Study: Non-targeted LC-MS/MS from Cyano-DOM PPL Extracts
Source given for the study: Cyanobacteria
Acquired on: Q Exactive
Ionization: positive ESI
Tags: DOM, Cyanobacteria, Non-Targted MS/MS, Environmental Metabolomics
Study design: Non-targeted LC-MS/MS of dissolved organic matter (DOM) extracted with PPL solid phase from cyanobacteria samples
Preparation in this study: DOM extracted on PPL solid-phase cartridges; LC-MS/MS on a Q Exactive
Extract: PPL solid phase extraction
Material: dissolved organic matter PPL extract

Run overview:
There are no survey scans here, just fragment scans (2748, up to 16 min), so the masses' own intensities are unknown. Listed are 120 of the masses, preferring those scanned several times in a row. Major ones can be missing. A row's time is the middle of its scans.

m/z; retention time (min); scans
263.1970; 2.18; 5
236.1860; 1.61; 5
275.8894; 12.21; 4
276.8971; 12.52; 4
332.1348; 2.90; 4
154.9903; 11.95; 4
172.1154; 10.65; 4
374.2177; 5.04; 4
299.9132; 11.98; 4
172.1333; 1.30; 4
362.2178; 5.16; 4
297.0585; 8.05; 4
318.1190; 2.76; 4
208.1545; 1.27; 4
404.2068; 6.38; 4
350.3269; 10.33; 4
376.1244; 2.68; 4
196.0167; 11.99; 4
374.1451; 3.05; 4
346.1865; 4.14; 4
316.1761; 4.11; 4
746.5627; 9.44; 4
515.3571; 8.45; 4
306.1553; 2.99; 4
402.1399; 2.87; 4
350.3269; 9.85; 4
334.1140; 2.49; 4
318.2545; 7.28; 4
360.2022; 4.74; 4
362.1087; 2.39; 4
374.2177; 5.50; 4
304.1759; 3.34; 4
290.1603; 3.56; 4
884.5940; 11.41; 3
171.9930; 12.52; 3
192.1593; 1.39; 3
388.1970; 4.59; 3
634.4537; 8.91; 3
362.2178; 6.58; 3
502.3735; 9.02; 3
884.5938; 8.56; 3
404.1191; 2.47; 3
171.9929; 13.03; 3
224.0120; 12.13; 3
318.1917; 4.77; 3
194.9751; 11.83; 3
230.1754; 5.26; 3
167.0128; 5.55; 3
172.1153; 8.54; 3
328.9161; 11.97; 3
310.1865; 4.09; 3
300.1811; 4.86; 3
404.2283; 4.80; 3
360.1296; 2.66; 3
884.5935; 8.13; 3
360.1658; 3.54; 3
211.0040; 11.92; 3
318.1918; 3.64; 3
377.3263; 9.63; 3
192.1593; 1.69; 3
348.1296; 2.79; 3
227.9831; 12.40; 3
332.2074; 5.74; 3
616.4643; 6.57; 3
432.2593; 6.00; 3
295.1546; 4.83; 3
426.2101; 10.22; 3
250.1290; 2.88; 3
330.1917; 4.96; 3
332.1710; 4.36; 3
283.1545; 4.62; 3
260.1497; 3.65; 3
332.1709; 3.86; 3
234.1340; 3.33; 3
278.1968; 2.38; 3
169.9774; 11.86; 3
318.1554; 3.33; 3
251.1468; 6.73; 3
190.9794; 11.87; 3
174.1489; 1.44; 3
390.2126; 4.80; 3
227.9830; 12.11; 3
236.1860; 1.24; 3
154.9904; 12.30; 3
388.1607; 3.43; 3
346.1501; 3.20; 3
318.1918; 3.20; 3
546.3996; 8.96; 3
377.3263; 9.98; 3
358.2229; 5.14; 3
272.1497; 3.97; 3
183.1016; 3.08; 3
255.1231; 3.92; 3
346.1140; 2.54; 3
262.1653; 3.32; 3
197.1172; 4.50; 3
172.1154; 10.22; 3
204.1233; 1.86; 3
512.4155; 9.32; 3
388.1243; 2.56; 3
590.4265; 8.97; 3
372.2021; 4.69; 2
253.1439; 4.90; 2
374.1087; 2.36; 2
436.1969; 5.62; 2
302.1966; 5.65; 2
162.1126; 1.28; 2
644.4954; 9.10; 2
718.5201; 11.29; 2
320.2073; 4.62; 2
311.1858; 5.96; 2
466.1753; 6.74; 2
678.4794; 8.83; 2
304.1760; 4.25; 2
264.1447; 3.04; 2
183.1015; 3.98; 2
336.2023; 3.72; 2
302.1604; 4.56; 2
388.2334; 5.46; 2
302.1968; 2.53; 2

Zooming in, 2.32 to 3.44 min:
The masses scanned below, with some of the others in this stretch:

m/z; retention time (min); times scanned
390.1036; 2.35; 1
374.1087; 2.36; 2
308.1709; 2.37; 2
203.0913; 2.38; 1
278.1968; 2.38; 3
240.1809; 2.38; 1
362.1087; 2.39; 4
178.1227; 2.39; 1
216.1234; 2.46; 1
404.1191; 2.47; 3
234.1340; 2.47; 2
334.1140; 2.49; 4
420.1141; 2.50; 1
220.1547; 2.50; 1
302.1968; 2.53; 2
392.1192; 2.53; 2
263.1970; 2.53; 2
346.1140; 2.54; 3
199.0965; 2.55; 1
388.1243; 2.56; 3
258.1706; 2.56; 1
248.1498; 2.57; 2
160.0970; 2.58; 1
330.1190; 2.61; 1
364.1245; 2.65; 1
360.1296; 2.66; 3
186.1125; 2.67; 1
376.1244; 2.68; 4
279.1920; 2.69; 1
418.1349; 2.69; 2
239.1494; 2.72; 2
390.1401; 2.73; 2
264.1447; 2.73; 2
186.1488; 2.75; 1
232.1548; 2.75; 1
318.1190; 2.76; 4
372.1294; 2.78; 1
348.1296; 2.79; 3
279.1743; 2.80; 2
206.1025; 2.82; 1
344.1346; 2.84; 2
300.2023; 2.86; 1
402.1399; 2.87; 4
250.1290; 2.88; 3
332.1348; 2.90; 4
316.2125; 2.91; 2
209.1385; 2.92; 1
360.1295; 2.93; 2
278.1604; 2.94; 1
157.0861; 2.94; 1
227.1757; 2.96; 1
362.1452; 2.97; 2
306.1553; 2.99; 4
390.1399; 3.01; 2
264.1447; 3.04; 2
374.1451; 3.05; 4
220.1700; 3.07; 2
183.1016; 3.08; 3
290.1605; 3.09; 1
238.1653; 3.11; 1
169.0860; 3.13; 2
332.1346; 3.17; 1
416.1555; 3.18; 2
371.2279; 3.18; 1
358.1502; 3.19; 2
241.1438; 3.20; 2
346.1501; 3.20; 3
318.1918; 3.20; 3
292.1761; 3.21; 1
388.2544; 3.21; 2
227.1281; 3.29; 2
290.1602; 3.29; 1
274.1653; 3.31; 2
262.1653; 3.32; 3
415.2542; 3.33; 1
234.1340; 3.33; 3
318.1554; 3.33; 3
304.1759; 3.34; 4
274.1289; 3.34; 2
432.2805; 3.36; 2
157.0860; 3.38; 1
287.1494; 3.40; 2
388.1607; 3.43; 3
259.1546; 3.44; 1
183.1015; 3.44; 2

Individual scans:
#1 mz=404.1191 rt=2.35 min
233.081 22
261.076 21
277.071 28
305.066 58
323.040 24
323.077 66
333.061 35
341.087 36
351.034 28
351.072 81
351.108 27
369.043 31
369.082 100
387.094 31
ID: Likely metal adduct ion. Confidence 0.65.

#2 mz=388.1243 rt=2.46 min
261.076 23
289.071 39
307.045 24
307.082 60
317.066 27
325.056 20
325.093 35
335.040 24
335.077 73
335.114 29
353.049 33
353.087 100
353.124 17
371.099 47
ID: Ion C16H22NO10+, likely [M+NH4]+ of C16H18O10; structure open. Confidence 0.95.
Peak assignments: 261.076 C14H13O5+ | 289.071 C15H13O6+ | 307.045 C14H11O8+ | 307.082 C15H15O7+ | 317.066 C16H13O7+ | 325.056 C14H13O9+ | 325.093 C15H17O8+ (loss of CH5NO2) | 335.077 C16H15O8+ (loss of 2 H2O + NH3) | 353.087 C16H17O9+ (loss of H2O + NH3) | 371.099 C16H19O10+ (loss of NH3)

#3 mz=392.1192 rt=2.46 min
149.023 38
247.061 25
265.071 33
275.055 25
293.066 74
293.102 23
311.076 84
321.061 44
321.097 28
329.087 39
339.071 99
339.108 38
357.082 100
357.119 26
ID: Ion C15H22NO11+, likely [M+NH4]+ of C15H18O11; structure open. Confidence 0.89.
Peak assignments: 149.023 C8H5O3+ | 247.061 C13H11O5+ | 265.071 C13H13O6+ | 275.055 C14H11O6+ | 293.066 C14H13O7+ | 311.076 C14H15O8+ | 321.061 C15H13O8+ | 329.087 C14H17O9+ (loss of CH5NO2) | 339.071 C15H15O9+ (loss of 2 H2O + NH3) | 357.082 C15H17O10+ (loss of H2O + NH3)

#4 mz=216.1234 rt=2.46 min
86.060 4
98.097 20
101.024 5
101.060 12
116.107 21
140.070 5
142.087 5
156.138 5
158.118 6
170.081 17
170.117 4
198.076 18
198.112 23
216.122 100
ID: Composition C10H18NO4+; not identified further. Confidence 1.00.
Peak assignments: 86.060 C4H8NO+ (loss of C6H10O3) | 98.097 C6H12N+ (loss of C4H6O4) | 101.024 C4H5O3+ (loss of C6H13NO) | 101.060 C5H9O2+ (loss of C5H9NO2) | 116.107 C6H14NO+ (loss of C4H4O3) | 140.070 C7H10NO2+ (loss of C3H8O2) | 142.087 C7H12NO2+ (loss of C3H6O2) | 158.118 C8H16NO2+ (loss of C2H2O2) | 170.081 C8H12NO3+ (loss of C2H6O) | 170.117 C9H16NO2+ (loss of CH2O2) | 198.112 C10H16NO3+ (loss of H2O) | 216.122 C10H18NO4+ precursor

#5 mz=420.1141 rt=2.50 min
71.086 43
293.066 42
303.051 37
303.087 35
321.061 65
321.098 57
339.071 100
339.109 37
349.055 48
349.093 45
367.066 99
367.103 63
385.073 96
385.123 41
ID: Ion C16H22NO12+, likely [M+NH4]+ of C16H18O12; structure open. Confidence 0.97.
Peak assignments: 71.086 C5H11+ | 293.066 C14H13O7+ | 303.051 C15H11O7+ | 321.061 C15H13O8+ | 339.071 C15H15O9+ | 349.055 C16H13O9+ | 367.066 C16H15O10+ (loss of 2 H2O + NH3)

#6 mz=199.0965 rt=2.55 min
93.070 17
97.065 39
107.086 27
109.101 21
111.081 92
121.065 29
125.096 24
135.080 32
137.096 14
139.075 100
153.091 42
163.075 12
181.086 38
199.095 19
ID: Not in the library, but it fragments like Hydroxyphenyllactic acid (O=C(O)C(O)Cc1ccc(O)cc1) offset by +16.0313 = +CH4. Likely C10H14O4, observed as [M+H]+. The scaffold is a hypothesis.
Peak assignments: 93.070 C7H9+ (loss of C3H6O4) | 97.065 C6H9O+ (loss of C4H6O3) | 107.086 C8H11+ (loss of C2H4O4) | 109.101 C8H13+ (loss of C2H2O4) | 111.081 C7H11O+ (loss of C3H4O3) | 121.065 C8H9O+ (loss of C2H6O3) | 125.096 C8H13O+ (loss of C2H2O3) | 135.080 C9H11O+ (loss of CH2O2 + H2O) | 137.096 C9H13O+ (loss of CH2O3) | 139.075 C8H11O2+ (loss of C2H4O2) | 153.091 C9H13O2+ (loss of CH2O2) | 163.075 C10H11O2+ (loss of 2 H2O) | 181.086 C10H13O3+ (loss of H2O) | 199.095 C10H15O4+ precursor

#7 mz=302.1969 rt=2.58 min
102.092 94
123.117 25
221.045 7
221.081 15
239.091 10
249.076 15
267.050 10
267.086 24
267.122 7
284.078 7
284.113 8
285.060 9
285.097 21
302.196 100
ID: Tentative composition C15H28NO5+. This scan alone may not settle the call. Confidence 0.70.
Peak assignments: 102.092 C5H12NO+ | 123.117 C9H15+ (loss of C6H13NO5) | 302.196 C15H28NO5+ precursor

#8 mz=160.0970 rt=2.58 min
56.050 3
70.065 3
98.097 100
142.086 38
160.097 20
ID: Ion C7H14NO3+, likely [M+H]+ of C7H13NO3; structure open. Confidence 0.93.
Ranked candidates for C7H13NO3 [M+H]+: 7-amino-3-oxoheptanoic acid, NCCCCC(=O)CC(=O)O, p=10% | something else, p=90%
Peak assignments: 98.097 C6H12N+ (loss of CH2O3) | 142.086 C7H12NO2+ (loss of H2O) | 160.097 C7H14NO3+ precursor

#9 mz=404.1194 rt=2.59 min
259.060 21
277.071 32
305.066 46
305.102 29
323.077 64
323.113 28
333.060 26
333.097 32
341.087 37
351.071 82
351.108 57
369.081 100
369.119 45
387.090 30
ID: Ion C16H22NO11+, likely [M+NH4]+ of C16H18O11; structure open. Confidence 0.88.
Peak assignments: 259.060 C14H11O5+ | 277.071 C14H13O6+ | 305.066 C15H13O7+ | 323.077 C15H15O8+ | 333.060 C16H13O8+ | 341.087 C15H17O9+ (loss of CH5NO2) | 351.071 C16H15O9+ (loss of 2 H2O + NH3) | 369.081 C16H17O10+ (loss of H2O + NH3)

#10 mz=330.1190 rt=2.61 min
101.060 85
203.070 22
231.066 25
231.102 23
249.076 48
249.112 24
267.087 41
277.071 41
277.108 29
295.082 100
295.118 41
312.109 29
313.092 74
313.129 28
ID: Composition C14H20NO8+; not identified further. Confidence 0.97.
Peak assignments: 101.060 C5H9O2+ | 203.070 C12H11O3+ | 231.066 C13H11O4+ | 249.076 C13H13O5+ | 267.087 C13H15O6+ (loss of CH5NO2) | 277.071 C14H13O6+ (loss of 2 H2O + NH3) | 295.082 C14H15O7+ (loss of H2O + NH3) | 312.109 C14H18NO7+ (loss of H2O) | 313.092 C14H17O8+ (loss of NH3)

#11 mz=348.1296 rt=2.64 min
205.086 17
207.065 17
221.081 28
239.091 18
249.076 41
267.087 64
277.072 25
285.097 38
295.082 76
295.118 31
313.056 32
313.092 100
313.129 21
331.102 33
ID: Ion C14H22NO9+, likely [M+NH4]+ of C14H18O9; structure open. Confidence 0.98.
Peak assignments: 205.086 C12H13O3+ | 207.065 C11H11O4+ | 221.081 C12H13O4+ | 239.091 C12H15O5+ (loss of C2H7NO4) | 249.076 C13H13O5+ | 267.087 C13H15O6+ | 277.072 C14H13O6+ | 285.097 C13H17O7+ (loss of CH5NO2) | 295.082 C14H15O7+ (loss of 2 H2O + NH3) | 313.092 C14H17O8+ (loss of H2O + NH3) | 331.102 C14H19O9+ (loss of NH3)

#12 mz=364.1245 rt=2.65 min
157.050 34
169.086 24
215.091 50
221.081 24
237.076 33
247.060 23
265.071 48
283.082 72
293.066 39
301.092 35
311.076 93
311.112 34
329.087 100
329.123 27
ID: Ion C14H22NO10+, likely [M+NH4]+ of C14H18O10; structure open. Confidence 0.93.
Peak assignments: 157.050 C7H9O4+ | 169.086 C9H13O3+ (loss of C5H9NO7) | 215.091 C10H15O5+ (loss of C4H7NO5) | 221.081 C12H13O4+ | 237.076 C12H13O5+ | 247.060 C13H11O5+ | 265.071 C13H13O6+ | 283.082 C13H15O7+ | 293.066 C14H13O7+ | 301.092 C13H17O8+ (loss of CH5NO2) | 311.076 C14H15O8+ (loss of 2 H2O + NH3) | 329.087 C14H17O9+ (loss of H2O + NH3)

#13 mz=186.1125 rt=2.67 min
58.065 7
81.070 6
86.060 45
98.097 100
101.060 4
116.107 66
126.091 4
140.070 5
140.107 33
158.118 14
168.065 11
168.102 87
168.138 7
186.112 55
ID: Composition C9H16NO3+; not identified further. Confidence 0.99.
Peak assignments: 58.065 C3H8N+ (loss of C6H8O3) | 81.070 C6H9+ (loss of C3H7NO3) | 86.060 C4H8NO+ (loss of C5H8O2) | 98.097 C6H12N+ (loss of C3H4O3) | 101.060 C5H9O2+ (loss of C4H7NO) | 116.107 C6H14NO+ (loss of C3H2O2) | 126.091 C7H12NO+ (loss of C2H4O2) | 140.070 C7H10NO2+ (loss of C2H6O) | 140.107 C8H14NO+ (loss of CH2O2) | 158.118 C8H16NO2+ (loss of CO) | 168.102 C9H14NO2+ (loss of H2O) | 186.112 C9H16NO3+ precursor

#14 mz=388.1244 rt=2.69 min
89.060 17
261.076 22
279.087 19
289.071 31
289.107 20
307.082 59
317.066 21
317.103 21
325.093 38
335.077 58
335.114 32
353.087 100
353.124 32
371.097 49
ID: Ion C16H22NO10+, likely [M+NH4]+ of C16H18O10; structure open. Confidence 0.89.
Peak assignments: 89.060 C4H9O2+ | 261.076 C14H13O5+ | 279.087 C14H15O6+ (loss of C2H7NO4) | 289.071 C15H13O6+ | 307.082 C15H15O7+ | 317.066 C16H13O7+ | 325.093 C15H17O8+ (loss of CH5NO2) | 335.077 C16H15O8+ (loss of 2 H2O + NH3) | 353.087 C16H17O9+ (loss of H2O + NH3) | 371.097 C16H19O10+ (loss of NH3)

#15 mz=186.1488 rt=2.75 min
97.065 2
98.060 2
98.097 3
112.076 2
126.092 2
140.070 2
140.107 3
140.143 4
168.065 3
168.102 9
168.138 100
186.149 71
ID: Ion C10H20NO2+, likely [M+H]+ of C10H19NO2; structure open. Confidence 0.78.
Peak assignments: 140.143 C9H18N+ (loss of CH2O2) | 168.138 C10H18NO+ (loss of H2O) | 186.149 C10H20NO2+ precursor

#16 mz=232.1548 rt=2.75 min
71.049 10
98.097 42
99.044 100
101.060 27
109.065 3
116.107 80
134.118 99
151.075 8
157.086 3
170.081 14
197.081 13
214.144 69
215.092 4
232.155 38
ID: Composition C11H22NO4+; not identified further. Confidence 1.00.
Peak assignments: 71.049 C4H7O+ (loss of C7H15NO3) | 98.097 C6H12N+ (loss of C5H10O4) | 99.044 C5H7O2+ (loss of C6H15NO2) | 101.060 C5H9O2+ (loss of C6H13NO2) | 116.107 C6H14NO+ (loss of C5H8O3) | 134.118 C6H16NO2+ (loss of C5H6O2) | 151.075 C9H11O2+ | 170.081 C8H12NO3+ | 214.144 C11H20NO3+ (loss of H2O) | 232.155 C11H22NO4+ precursor

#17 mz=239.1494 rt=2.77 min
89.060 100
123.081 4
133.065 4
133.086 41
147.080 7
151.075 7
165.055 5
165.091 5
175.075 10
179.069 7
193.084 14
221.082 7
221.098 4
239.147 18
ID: Tentatively pentaethylene glycol, OCCOCCOCCOCCOCCO or a related isomer (C10H22O6, [M+H]+). Confidence 0.57.
Ranked candidates for C10H22O6 [M+H]+: pentaethylene glycol, OCCOCCOCCOCCOCCO, p=43% | something else, p=57%
Peak assignments: 89.060 C4H9O2+ (loss of C6H14O4) | 123.081 C8H11O+ | 133.086 C6H13O3+ (loss of C4H10O3) | 151.075 C9H11O2+ | 239.147 C10H23O6+ precursor

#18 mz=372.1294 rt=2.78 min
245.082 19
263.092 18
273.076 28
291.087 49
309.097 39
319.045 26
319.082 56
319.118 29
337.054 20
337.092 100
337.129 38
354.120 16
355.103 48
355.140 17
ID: Composition C16H22NO9+; not identified further. This scan alone may not settle the call. Confidence 0.98.
Peak assignments: 245.082 C14H13O4+ | 263.092 C14H15O5+ (loss of C2H7NO4) | 273.076 C15H13O5+ | 291.087 C15H15O6+ | 309.097 C15H17O7+ (loss of CH5NO2) | 319.082 C16H15O7+ (loss of 2 H2O + NH3) | 337.092 C16H17O8+ (loss of H2O + NH3) | 354.120 C16H20NO8+ (loss of H2O) | 355.103 C16H19O9+ (loss of NH3)

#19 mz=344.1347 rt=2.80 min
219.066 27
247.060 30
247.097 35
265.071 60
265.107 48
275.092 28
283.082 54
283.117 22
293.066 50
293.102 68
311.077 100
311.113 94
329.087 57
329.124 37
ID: Ion C15H22NO8+, likely [M+NH4]+ of C15H18O8; structure open. This scan alone may not settle the call. Confidence 0.87.
Peak assignments: 219.066 C12H11O4+ | 247.060 C13H11O5+ | 247.097 C14H15O4+ | 265.071 C13H13O6+ | 265.107 C14H17O5+ (loss of CH5NO3) | 283.082 C13H15O7+ (loss of C2H7NO) | 283.117 C14H19O6+ (loss of CH3NO2)

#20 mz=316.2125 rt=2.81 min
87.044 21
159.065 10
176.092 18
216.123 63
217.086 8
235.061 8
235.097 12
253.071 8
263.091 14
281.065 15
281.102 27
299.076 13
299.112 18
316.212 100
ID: Tentative composition C16H30NO5+.

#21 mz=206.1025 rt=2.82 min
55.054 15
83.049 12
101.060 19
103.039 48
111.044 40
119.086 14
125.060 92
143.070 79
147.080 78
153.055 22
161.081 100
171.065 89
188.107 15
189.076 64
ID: Ion C8H16NO5+, likely [M+NH4]+ of C8H12O5; structure open. Confidence 0.94.
Peak assignments: 55.054 C4H7+ (loss of C4H9NO5) | 83.049 C5H7O+ (loss of C3H9NO4) | 101.060 C5H9O2+ (loss of C3H7NO3) | 103.039 C4H7O3+ (loss of C4H9NO2) | 111.044 C6H7O2+ | 125.060 C7H9O2+ | 143.070 C7H11O3+ (loss of CH5NO2) | 153.055 C8H9O3+ (loss of 2 H2O + NH3) | 161.081 C7H13O4+ (loss of CH3NO) | 171.065 C8H11O4+ (loss of H2O + NH3) | 189.076 C8H13O5+ (loss of NH3)

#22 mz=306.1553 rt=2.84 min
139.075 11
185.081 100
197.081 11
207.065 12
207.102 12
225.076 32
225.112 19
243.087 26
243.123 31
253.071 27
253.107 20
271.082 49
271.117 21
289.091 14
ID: Ion C13H24NO7+, likely [M+NH4]+ of C13H20O7; structure open. Confidence 0.75.
Peak assignments: 139.075 C8H11O2+ (loss of C5H13NO5) | 185.081 C9H13O4+ (loss of C4H11NO3) | 197.081 C10H13O4+ | 207.065 C11H11O4+ | 207.102 C12H15O3+ | 225.076 C11H13O5+ | 225.112 C12H17O4+ | 243.087 C11H15O6+ | 243.123 C12H19O5+ (loss of CH5NO2) | 253.107 C13H17O5+ (loss of 2 H2O + NH3) | 271.117 C13H19O6+ (loss of H2O + NH3)

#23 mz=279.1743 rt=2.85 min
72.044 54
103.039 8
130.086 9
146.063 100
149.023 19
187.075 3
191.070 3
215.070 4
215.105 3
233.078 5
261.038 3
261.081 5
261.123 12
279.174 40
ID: Small ions: 103.039 C4H7O3+, 72.044 C3H6NO+. Ranked ion formulas (unconfirmed): C12H27N2O3S+ 0.36.

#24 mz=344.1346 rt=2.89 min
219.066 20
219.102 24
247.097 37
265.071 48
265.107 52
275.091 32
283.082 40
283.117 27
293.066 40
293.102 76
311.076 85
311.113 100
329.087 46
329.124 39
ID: Ion C15H22NO8+, likely [M+NH4]+ of C15H18O8; structure open. This scan alone may not settle the call. Confidence 0.88.
Peak assignments: 219.066 C12H11O4+ | 219.102 C13H15O3+ (loss of C2H7NO5) | 247.097 C14H15O4+ | 265.071 C13H13O6+ | 265.107 C14H17O5+ (loss of CH5NO3) | 283.082 C13H15O7+ (loss of C2H7NO) | 283.117 C14H19O6+ (loss of CH3NO2)

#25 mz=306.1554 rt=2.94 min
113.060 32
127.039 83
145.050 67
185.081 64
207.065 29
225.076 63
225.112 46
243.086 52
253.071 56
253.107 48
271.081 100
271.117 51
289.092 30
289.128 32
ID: Ion C13H24NO7+, likely [M+NH4]+ of C13H20O7; structure open. Confidence 0.73.
Peak assignments: 113.060 C6H9O2+ (loss of C7H15NO5) | 127.039 C6H7O3+ (loss of C7H17NO4) | 145.050 C6H9O4+ (loss of C7H15NO3) | 185.081 C9H13O4+ (loss of C4H11NO3) | 207.065 C11H11O4+ | 225.076 C11H13O5+ | 225.112 C12H17O4+ | 243.086 C11H15O6+ | 253.107 C13H17O5+ (loss of 2 H2O + NH3) | 271.117 C13H19O6+ (loss of H2O + NH3) | 289.128 C13H21O7+ (loss of NH3)

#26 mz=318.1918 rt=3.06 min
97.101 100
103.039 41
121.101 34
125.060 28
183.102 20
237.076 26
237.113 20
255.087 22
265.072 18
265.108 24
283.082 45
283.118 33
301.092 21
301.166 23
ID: Ion C15H28NO6+, likely [M+NH4]+ of C15H24O6; structure open. Confidence 0.84.
Peak assignments: 97.101 C7H13+ | 103.039 C4H7O3+ | 121.101 C9H13+ (loss of C6H15NO6) | 125.060 C7H9O2+ (loss of C8H19NO4) | 183.102 C10H15O3+ (loss of C5H13NO3) | 237.113 C13H17O4+ | 301.166 C15H25O6+ (loss of NH3)

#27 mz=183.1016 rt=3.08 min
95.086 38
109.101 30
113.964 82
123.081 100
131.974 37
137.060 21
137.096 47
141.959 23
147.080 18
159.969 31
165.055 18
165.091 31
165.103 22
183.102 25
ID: Ion C10H15O3+, likely [M+H]+ of C10H14O3; structure open. Confidence 0.77.
Peak assignments: 95.086 C7H11+ (loss of C3H4O3) | 109.101 C8H13+ (loss of C2H2O3) | 123.081 C8H11O+ (loss of C2H4O2) | 137.060 C8H9O2+ (loss of C2H6O) | 137.096 C9H13O+ (loss of CH2O2) | 147.080 C10H11O+ (loss of 2 H2O) | 165.091 C10H13O2+ (loss of H2O) | 183.102 C10H15O3+ precursor

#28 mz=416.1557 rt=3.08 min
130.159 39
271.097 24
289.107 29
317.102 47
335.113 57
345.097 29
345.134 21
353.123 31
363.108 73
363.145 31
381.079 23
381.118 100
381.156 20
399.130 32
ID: Composition C18H26NO10+; not identified further. This scan alone may not settle the call. Confidence 0.97.
Peak assignments: 271.097 C16H15O4+ | 289.107 C16H17O5+ | 317.102 C17H17O6+ | 335.113 C17H19O7+ | 345.097 C18H17O7+ | 353.123 C17H21O8+ (loss of CH5NO2) | 363.108 C18H19O8+ (loss of 2 H2O + NH3) | 381.118 C18H21O9+ (loss of H2O + NH3) | 399.130 C18H23O10+ (loss of NH3)

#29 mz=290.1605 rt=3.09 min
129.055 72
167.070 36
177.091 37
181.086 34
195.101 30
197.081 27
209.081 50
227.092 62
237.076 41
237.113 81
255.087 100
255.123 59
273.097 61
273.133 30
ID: Ion C13H24NO6+, likely [M+NH4]+ of C13H20O6; structure open. Confidence 0.86.
Peak assignments: 129.055 C6H9O3+ (loss of C7H15NO3) | 177.091 C11H13O2+ | 181.086 C10H13O3+ | 195.101 C11H15O3+ | 197.081 C10H13O4+ | 209.081 C11H13O4+ | 227.092 C11H15O5+ | 237.113 C13H17O4+ (loss of 2 H2O + NH3) | 255.123 C13H19O5+ (loss of H2O + NH3) | 273.133 C13H21O6+ (loss of NH3)

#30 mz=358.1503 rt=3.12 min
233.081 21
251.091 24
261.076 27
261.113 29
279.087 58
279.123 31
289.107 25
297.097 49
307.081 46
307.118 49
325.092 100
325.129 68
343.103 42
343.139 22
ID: Composition C16H24NO8+; not identified further. This scan alone may not settle the call. Confidence 0.95.
Peak assignments: 233.081 C13H13O4+ | 251.091 C13H15O5+ (loss of C3H9NO3) | 261.076 C14H13O5+ | 261.113 C15H17O4+ | 279.087 C14H15O6+ | 279.123 C15H19O5+ (loss of CH5NO3) | 297.097 C14H17O7+ (loss of C2H7NO)

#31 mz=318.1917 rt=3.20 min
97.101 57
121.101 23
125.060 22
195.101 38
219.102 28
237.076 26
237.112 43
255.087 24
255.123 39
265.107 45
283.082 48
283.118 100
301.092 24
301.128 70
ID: Small ions: 121.101 C9H13+, 97.101 C7H13+.

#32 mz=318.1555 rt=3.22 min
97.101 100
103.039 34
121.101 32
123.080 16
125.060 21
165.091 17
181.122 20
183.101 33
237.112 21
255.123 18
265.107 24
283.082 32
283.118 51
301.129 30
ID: Ion C14H24NO7+, likely [M+NH4]+ of C14H20O7; structure open. Confidence 0.85.
Peak assignments: 97.101 C7H13+ | 103.039 C4H7O3+ | 121.101 C9H13+ (loss of C5H11NO7) | 123.080 C8H11O+ (loss of C6H13NO6) | 125.060 C7H9O2+ (loss of C7H15NO5) | 165.091 C10H13O2+ (loss of C4H11NO5) | 181.122 C11H17O2+ (loss of C3H7NO5) | 183.101 C10H15O3+ (loss of C4H9NO4) | 237.112 C13H17O4+ | 255.123 C13H19O5+ (loss of CH5NO2) | 265.107 C14H17O5+ (loss of 2 H2O + NH3) | 283.118 C14H19O6+ (loss of H2O + NH3) | 301.129 C14H21O7+ (loss of NH3)

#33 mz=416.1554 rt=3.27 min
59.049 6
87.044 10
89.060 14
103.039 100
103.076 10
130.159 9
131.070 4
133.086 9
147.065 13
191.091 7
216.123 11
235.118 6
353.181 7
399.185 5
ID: Ion C18H26NO10+, likely [M+NH4]+ of C18H22O10; structure open. Confidence 0.83.
Peak assignments: 59.049 C3H7O+ | 87.044 C4H7O2+ | 89.060 C4H9O2+ | 103.039 C4H7O3+ | 103.076 C5H11O2+ | 133.086 C6H13O3+ | 147.065 C6H11O4+ | 191.091 C8H15O5+ | 216.123 C10H18NO4+ | 235.118 C10H19O6+ (loss of C8H7NO4)

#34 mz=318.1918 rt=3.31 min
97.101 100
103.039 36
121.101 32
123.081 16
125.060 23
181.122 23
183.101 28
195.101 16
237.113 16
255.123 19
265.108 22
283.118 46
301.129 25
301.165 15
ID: Ion C15H28NO6+, likely [M+NH4]+ of C15H24O6; structure open. Confidence 0.89.
Peak assignments: 97.101 C7H13+ | 103.039 C4H7O3+ | 121.101 C9H13+ (loss of C6H15NO6) | 123.081 C8H11O+ (loss of C7H17NO5) | 125.060 C7H9O2+ (loss of C8H19NO4) | 181.122 C11H17O2+ (loss of C4H11NO4) | 183.101 C10H15O3+ (loss of C5H13NO3) | 237.113 C13H17O4+ | 255.123 C13H19O5+ | 301.165 C15H25O6+ (loss of NH3)

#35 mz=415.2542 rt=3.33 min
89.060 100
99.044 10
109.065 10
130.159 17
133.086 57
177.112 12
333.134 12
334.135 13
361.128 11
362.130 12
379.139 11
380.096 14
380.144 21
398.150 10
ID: Likely Nonaethylene glycol, OCCOCCOCCOCCOCCOCCOCCOCCOCCO (C18H38O10, [M+H]+). Confidence 0.80.
Ranked candidates for C18H38O10 [M+H]+: Nonaethylene glycol, OCCOCCOCCOCCOCCOCCOCCOCCOCCO, p=80% | something else, p=20%
Peak assignments: 89.060 C4H9O2+ (piece *CCOCCO) | 99.044 C5H7O2+ | 109.065 C7H9O+ | 133.086 C6H13O3+ (piece *CCOCCOCCO) | 177.112 C8H17O4+ (piece *CCOCCOCCOCCO)

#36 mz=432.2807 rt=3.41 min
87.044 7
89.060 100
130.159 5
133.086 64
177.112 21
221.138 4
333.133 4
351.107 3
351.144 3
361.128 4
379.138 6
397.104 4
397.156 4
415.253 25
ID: Elutes with scan 35, and together they fit one molecule, C18H38O10, as [M+H]+ there and [M+NH4]+ here. Likely Nonaethylene glycol, OCCOCCOCCOCCOCCOCCOCCOCCOCCO (C18H38O10, [M+NH4]+). Confidence 0.86. Class: Organooxygen compounds.
Ranked candidates for C18H38O10 [M+NH4]+: Nonaethylene glycol, OCCOCCOCCOCCOCCOCCOCCOCCOCCO, p=86% | something else, p=14%
Peak assignments: 87.044 C4H7O2+ | 89.060 C4H9O2+ (piece *CCOCCO) | 133.086 C6H13O3+ (piece *CCOCCOCCO) | 177.112 C8H17O4+ (piece *CCOCCOCCOCCO) | 415.253 C18H39O10+ (loss of NH3)

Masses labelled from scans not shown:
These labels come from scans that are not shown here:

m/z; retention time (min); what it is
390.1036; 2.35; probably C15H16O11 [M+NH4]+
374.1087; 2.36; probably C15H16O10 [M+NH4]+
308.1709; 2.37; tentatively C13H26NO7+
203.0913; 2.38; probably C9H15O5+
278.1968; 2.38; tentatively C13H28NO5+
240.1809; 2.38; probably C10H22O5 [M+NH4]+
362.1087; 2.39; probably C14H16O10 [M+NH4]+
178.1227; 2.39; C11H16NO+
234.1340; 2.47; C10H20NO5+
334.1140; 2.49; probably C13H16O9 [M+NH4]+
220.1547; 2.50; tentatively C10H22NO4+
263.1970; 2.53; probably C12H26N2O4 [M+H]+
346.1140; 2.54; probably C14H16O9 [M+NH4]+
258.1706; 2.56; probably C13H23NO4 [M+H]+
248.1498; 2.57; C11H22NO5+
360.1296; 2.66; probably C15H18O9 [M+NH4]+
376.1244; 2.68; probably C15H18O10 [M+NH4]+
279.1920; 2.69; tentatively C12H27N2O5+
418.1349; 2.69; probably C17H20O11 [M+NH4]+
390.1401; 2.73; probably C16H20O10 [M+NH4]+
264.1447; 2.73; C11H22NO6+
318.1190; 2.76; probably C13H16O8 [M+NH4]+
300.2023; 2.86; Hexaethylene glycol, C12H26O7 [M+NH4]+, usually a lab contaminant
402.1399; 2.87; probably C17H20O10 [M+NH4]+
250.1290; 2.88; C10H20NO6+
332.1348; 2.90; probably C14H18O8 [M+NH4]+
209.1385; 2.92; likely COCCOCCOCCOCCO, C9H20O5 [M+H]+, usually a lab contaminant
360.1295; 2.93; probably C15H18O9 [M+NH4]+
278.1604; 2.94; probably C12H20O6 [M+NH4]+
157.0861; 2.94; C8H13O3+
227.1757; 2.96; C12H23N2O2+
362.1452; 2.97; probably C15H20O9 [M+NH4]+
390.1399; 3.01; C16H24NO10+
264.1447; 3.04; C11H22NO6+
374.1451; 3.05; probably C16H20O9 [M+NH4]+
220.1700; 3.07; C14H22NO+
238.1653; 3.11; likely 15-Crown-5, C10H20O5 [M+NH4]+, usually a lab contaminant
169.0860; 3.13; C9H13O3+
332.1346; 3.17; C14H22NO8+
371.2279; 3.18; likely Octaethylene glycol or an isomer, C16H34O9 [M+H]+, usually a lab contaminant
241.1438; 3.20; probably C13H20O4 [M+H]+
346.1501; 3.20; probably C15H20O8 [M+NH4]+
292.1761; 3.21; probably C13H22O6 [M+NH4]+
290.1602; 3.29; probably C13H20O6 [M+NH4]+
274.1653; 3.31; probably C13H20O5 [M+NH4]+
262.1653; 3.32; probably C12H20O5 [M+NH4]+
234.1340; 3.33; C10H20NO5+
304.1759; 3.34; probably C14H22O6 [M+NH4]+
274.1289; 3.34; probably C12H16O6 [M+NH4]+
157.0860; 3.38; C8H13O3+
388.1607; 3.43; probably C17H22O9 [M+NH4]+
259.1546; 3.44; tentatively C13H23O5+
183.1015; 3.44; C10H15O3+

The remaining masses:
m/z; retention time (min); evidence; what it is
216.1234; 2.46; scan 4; C10H18NO4+
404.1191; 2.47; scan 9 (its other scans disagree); probably C16H18O11 [M+NH4]+
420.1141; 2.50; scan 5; probably C16H18O12 [M+NH4]+
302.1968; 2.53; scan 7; tentatively C15H28NO5+
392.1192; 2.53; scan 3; probably C15H18O11 [M+NH4]+
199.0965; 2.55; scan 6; probably C10H14O4 [M+H]+
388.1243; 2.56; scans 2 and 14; probably C16H18O10 [M+NH4]+
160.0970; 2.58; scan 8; probably C7H13NO3 [M+H]+
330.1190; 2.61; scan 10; C14H20NO8+
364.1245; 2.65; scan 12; probably C14H18O10 [M+NH4]+
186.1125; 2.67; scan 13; C9H16NO3+
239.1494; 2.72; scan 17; tentatively pentaethylene glycol or an isomer, C10H22O6 [M+H]+, usually a lab contaminant
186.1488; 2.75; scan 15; probably C10H19NO2 [M+H]+
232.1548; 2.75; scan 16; C11H22NO4+
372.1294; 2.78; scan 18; probably C16H22NO9+
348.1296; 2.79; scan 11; probably C14H18O9 [M+NH4]+
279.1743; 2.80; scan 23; no label
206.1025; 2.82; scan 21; probably C8H12O5 [M+NH4]+
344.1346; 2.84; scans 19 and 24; probably C15H18O8 [M+NH4]+
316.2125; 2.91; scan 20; tentatively C16H30NO5+
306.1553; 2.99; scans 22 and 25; probably C13H20O7 [M+NH4]+
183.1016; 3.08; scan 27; probably C10H14O3 [M+H]+
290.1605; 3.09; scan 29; probably C13H20O6 [M+NH4]+
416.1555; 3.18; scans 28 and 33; probably C18H22O10 [M+NH4]+
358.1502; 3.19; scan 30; probably C16H24NO8+
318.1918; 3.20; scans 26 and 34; probably C15H24O6 [M+NH4]+
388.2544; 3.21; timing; probably [M+NH4]+ of the molecule that gives 371.2279 (likely Octaethylene glycol or an isomer), usually a lab contaminant
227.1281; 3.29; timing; probably [M+H-H2O]+ of the molecule that gives 262.1653 (C12H20O5)
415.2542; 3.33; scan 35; likely Nonaethylene glycol, C18H38O10 [M+H]+, usually a lab contaminant
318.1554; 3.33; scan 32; probably C14H20O7 [M+NH4]+
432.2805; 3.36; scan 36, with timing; probably [M+NH4]+ of the molecule that gives 415.2542 (likely Nonaethylene glycol), usually a lab contaminant
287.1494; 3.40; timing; probably [M+H]+ of the molecule that gives 304.1759 (C14H22O6)

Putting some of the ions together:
- At 3.18 min, 2 masses probably come from one molecule, likely Octaethylene glycol or an isomer (C16H34O9), usually a lab contaminant: 371.2279 [M+H]+ and 388.2544 [M+NH4]+.
- At 3.32 min, 2 masses probably come from one molecule, C12H20O5: 262.1653 [M+NH4]+ and 227.1281 [M+H-H2O]+.
- At 3.33 min, 2 masses probably come from one molecule, likely Nonaethylene glycol (C18H38O10), usually a lab contaminant: 415.2542 [M+H]+ and 432.2805 [M+NH4]+.
- At 3.34 min, 2 masses probably come from one molecule, C14H22O6: 304.1759 [M+NH4]+ and 287.1494 [M+H]+.